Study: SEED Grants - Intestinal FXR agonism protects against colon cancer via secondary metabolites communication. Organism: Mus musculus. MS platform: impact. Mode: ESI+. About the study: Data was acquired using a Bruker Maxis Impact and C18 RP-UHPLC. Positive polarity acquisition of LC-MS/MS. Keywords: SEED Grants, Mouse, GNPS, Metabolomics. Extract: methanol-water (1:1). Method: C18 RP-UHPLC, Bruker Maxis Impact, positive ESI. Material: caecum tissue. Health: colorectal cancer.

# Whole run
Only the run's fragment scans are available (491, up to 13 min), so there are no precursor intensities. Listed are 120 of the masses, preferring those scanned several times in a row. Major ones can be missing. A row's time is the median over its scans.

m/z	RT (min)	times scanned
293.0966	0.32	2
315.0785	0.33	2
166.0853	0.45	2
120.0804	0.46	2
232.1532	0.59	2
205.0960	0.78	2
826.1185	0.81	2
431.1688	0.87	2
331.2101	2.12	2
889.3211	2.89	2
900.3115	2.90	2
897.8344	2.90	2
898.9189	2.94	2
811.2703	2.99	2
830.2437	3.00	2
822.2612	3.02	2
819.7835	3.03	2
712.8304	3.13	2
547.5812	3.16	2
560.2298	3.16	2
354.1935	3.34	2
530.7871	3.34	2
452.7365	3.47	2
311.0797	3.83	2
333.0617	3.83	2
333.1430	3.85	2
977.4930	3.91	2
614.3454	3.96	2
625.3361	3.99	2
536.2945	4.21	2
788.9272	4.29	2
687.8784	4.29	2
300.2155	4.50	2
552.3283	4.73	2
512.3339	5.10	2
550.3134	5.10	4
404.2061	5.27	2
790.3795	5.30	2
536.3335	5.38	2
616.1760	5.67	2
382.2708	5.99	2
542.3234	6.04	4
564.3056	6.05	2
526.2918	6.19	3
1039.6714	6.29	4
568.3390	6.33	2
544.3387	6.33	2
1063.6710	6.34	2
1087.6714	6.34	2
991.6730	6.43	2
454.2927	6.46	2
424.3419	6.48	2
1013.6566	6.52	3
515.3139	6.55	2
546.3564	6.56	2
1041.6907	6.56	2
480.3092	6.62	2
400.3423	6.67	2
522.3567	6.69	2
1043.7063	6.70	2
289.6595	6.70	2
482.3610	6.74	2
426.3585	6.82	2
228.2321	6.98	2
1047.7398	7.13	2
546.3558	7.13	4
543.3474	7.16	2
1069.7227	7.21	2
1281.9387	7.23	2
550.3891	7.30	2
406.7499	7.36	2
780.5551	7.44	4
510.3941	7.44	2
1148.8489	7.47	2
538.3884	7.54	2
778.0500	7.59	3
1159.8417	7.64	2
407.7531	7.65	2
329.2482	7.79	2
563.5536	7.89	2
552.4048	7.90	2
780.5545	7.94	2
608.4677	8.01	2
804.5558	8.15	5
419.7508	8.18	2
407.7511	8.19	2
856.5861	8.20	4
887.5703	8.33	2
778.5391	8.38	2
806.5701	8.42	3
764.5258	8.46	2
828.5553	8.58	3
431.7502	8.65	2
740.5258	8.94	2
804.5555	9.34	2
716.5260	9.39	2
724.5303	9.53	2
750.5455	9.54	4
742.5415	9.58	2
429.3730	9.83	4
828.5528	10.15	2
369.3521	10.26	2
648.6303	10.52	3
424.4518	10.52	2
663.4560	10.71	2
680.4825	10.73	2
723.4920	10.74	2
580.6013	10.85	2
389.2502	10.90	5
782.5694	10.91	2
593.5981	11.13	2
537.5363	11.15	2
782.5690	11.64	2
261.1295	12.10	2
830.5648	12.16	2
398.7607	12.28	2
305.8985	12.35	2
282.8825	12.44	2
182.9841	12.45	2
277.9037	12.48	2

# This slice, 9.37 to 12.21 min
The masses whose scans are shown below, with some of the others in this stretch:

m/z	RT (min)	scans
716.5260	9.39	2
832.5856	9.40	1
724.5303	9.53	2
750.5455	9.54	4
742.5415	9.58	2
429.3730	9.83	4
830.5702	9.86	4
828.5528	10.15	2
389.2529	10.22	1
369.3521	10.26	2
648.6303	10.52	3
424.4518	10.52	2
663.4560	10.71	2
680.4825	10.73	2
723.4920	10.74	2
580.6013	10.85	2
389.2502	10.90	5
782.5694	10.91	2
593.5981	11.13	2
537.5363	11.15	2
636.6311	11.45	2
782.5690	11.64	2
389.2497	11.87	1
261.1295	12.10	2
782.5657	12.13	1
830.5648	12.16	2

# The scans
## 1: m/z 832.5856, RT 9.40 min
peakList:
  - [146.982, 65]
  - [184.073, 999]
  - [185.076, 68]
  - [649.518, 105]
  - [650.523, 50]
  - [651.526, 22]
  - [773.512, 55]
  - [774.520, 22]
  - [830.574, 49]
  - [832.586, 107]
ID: Ion C48H83NO8P+, likely [M+H]+ of C48H82NO8P; structure open. Estimated probability 0.96. Class: Glycerophospholipids.
Peak assignments:
773.512 C45H74O8P+
832.586 C48H83NO8P+ (precursor)

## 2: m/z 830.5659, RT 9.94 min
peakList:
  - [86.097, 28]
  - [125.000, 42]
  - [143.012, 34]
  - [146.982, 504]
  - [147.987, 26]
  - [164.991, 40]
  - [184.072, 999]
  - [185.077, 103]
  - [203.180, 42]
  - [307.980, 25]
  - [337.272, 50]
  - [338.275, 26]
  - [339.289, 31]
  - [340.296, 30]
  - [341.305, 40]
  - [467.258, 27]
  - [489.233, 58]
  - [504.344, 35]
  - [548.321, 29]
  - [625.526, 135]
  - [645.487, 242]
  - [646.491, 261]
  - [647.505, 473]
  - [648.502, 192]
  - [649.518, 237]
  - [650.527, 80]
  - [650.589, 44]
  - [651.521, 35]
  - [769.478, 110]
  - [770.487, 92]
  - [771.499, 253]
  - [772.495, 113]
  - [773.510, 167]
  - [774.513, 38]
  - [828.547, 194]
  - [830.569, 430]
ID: Composition C46H82NNaO8P+; not identified further. Estimated probability 0.94. Class: Glycerophospholipids.
Peak assignments:
146.982 C2H5NaO4P+
203.180 C15H23+
771.499 C43H73NaO8P+
772.495 C42H72NNaO8P+
773.510 C43H75NaO8P+
830.569 C46H82NNaO8P+ (precursor)

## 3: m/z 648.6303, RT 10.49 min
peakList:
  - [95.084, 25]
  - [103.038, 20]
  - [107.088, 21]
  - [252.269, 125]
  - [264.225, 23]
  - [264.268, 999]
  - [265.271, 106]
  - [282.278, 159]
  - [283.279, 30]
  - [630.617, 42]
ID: Level 3: Cer 18:1;O2/24:1 | C42H81NO3 | [M+H]+.
Peak assignments:
252.269 C17H34N+
264.268 C18H34N+
282.278 C18H36NO+
630.617 C42H80NO2+

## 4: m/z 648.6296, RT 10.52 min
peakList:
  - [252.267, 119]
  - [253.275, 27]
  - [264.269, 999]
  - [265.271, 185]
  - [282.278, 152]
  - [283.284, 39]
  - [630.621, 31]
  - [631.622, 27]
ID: The fragments point to ceramide: Cer 18:1;O2/24:1, C42H81NO3, [M+H]+.
Peak assignments:
252.267 C17H34N+
264.269 C18H34N+
282.278 C18H36NO+

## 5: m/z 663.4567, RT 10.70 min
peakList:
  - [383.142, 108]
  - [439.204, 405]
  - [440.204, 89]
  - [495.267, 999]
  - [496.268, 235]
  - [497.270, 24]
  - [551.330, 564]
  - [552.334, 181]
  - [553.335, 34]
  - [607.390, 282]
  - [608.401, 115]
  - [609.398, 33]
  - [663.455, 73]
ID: Tris(2,4-di-tert-butylphenyl)phosphate, C42H63O4P, [M+H]+, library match (level 2). SMILES CC(C)(C)c1ccc(OP(=O)(Oc2ccc(C(C)(C)C)cc2C(C)(C)C)Oc2ccc(C(C)(C)C)cc2C(C)(C)C)c(C(C)(C)C)c1 Isomers are not excluded. Compound class: Organic phosphoric acids and derivatives.
Peak assignments:
383.142 C22H24O4P+
439.204 C26H32O4P+
495.267 C30H40O4P+
551.330 C34H48O4P+
607.390 C38H56O4P+
663.455 C42H64O4P+ (precursor)

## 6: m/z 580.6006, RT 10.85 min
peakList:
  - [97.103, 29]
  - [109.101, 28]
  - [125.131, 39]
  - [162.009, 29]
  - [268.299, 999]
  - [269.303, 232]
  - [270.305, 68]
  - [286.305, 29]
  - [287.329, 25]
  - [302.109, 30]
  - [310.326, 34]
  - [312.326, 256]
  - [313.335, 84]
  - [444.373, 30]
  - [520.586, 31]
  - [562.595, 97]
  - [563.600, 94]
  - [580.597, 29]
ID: Ion C38H78NO2+, likely [M+H]+ of C38H77NO2; structure open. Estimated probability 0.93.
Peak assignments:
268.299 C18H38N+
312.326 C20H42NO+
562.595 C38H76NO+
580.597 C38H78NO2+ (precursor)

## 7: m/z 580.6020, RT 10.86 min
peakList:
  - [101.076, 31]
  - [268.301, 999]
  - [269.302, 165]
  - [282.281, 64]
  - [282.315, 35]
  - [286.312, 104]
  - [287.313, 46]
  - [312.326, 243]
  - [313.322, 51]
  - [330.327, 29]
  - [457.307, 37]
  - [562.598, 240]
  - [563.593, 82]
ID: Ion C38H78NO2+, likely [M+H]+ of C38H77NO2; structure open. Estimated probability 0.93.
Peak assignments:
268.301 C18H38N+
282.281 C18H36NO+
286.312 C18H40NO+
312.326 C20H42NO+
562.598 C38H76NO+

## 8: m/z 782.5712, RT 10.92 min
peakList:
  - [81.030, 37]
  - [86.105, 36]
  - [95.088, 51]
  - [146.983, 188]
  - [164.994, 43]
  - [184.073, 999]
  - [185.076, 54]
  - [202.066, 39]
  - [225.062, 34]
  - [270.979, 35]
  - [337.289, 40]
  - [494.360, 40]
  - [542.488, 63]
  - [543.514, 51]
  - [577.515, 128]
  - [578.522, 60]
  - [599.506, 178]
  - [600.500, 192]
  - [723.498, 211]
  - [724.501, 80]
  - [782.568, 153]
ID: Composition C42H82NNaO8P+; not identified further. Estimated probability 0.97. Class: Glycerophospholipids.
Peak assignments:
600.500 C36H67NNaO4+
723.498 C39H73NaO8P+
782.568 C42H82NNaO8P+ (precursor)

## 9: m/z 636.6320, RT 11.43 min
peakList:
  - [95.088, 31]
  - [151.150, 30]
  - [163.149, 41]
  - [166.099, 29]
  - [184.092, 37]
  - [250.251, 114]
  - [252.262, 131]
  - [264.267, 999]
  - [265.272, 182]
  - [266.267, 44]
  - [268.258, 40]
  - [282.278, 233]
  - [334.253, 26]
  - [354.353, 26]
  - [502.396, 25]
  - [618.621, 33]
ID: Level 3: Cer 18:1;O2/23:0 | C41H81NO3 | [M+H]+. Double-bond positions are not determined.
Peak assignments:
163.149 C12H19+
250.251 C17H32N+
264.267 C18H34N+
282.278 C18H36NO+

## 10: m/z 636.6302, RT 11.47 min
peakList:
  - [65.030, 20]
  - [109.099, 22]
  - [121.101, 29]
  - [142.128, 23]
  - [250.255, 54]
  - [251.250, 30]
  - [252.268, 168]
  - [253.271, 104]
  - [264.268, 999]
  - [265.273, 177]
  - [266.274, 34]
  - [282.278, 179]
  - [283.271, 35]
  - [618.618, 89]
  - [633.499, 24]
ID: Fragments are those of a ceramide. Mass fits Cer 18:1;O2/23:0, C41H81NO3, as [M+H]+.
Peak assignments:
250.255 C17H32N+
252.268 C17H34N+
264.268 C18H34N+
282.278 C18H36NO+
618.618 C41H80NO2+

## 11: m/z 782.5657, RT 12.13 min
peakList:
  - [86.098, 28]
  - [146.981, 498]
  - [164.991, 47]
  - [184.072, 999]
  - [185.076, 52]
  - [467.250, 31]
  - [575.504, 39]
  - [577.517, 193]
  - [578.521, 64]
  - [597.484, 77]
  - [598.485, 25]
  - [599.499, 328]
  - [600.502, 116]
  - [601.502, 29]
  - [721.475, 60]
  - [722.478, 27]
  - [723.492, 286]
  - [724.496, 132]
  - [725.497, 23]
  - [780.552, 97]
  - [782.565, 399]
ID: Level 3: C42H82NO8P | [M+Na]+ | PC 34:1 or isomer. Sum composition; the individual chains are not resolved. Belongs to phosphatidylcholine.
Peak assignments:
86.098 C5H12N+
146.981 C2H5NaO4P+
723.492 C39H73NaO8P+
782.565 C42H82NNaO8P+ (precursor)

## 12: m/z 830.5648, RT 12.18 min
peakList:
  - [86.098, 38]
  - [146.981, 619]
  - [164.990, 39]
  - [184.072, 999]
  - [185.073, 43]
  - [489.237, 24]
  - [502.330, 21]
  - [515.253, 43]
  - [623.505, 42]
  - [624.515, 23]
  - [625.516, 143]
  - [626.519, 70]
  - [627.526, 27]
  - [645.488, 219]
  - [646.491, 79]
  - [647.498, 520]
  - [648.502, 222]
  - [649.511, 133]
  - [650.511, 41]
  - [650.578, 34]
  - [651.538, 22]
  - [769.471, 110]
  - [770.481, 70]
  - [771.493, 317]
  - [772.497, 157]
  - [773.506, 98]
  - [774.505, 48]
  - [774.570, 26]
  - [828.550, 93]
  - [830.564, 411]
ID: Composition C46H82NNaO8P+; not identified further. Estimated probability 0.94. Class: Glycerophospholipids.
Peak assignments:
146.981 C2H5NaO4P+
515.253 C27H41NaO6P+
771.493 C43H73NaO8P+
773.506 C43H75NaO8P+
774.505 C42H74NNaO8P+
830.564 C46H82NNaO8P+ (precursor)

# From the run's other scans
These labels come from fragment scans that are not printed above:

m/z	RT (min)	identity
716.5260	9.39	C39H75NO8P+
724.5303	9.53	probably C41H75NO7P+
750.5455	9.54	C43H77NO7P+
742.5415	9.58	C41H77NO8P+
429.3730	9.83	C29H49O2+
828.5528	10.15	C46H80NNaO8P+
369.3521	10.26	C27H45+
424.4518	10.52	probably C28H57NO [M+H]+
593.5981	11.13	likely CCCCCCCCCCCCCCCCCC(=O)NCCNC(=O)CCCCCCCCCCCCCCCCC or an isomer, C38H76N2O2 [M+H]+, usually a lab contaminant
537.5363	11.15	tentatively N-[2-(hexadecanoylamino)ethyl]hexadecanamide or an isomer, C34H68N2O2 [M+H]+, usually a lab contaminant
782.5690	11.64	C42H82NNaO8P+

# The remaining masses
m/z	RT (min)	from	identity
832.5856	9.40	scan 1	probably C48H82NO8P [M+H]+
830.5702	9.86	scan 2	C46H82NNaO8P+
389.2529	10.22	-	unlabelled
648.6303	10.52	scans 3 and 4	Cer 18:1;O2/24:1, C42H81NO3 [M+H]+
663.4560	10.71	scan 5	putatively Tris(2,4-di-tert-butylphenyl)phosphate, C42H63O4P [M+H]+, usually a lab contaminant
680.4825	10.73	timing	probably [M+NH4]+ of the molecule that gives 663.4560 (putatively Tris(2,4-di-tert-butylphenyl)phosphate), usually a lab contaminant
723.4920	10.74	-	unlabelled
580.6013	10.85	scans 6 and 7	probably C38H77NO2 [M+H]+
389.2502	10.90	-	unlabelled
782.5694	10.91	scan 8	C42H82NNaO8P+
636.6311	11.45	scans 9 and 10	Cer 18:1;O2/23:0, C41H81NO3 [M+H]+
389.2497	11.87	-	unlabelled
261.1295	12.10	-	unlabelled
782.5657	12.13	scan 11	tentatively PC 34:1 or an isomer, C42H82NO8P [M+Na]+
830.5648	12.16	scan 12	C46H82NNaO8P+

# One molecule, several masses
- At 10.71 min, 2 masses probably come from one molecule, putatively Tris(2,4-di-tert-butylphenyl)phosphate (C42H63O4P), usually a lab contaminant: 663.4560 [M+H]+ and 680.4825 [M+NH4]+.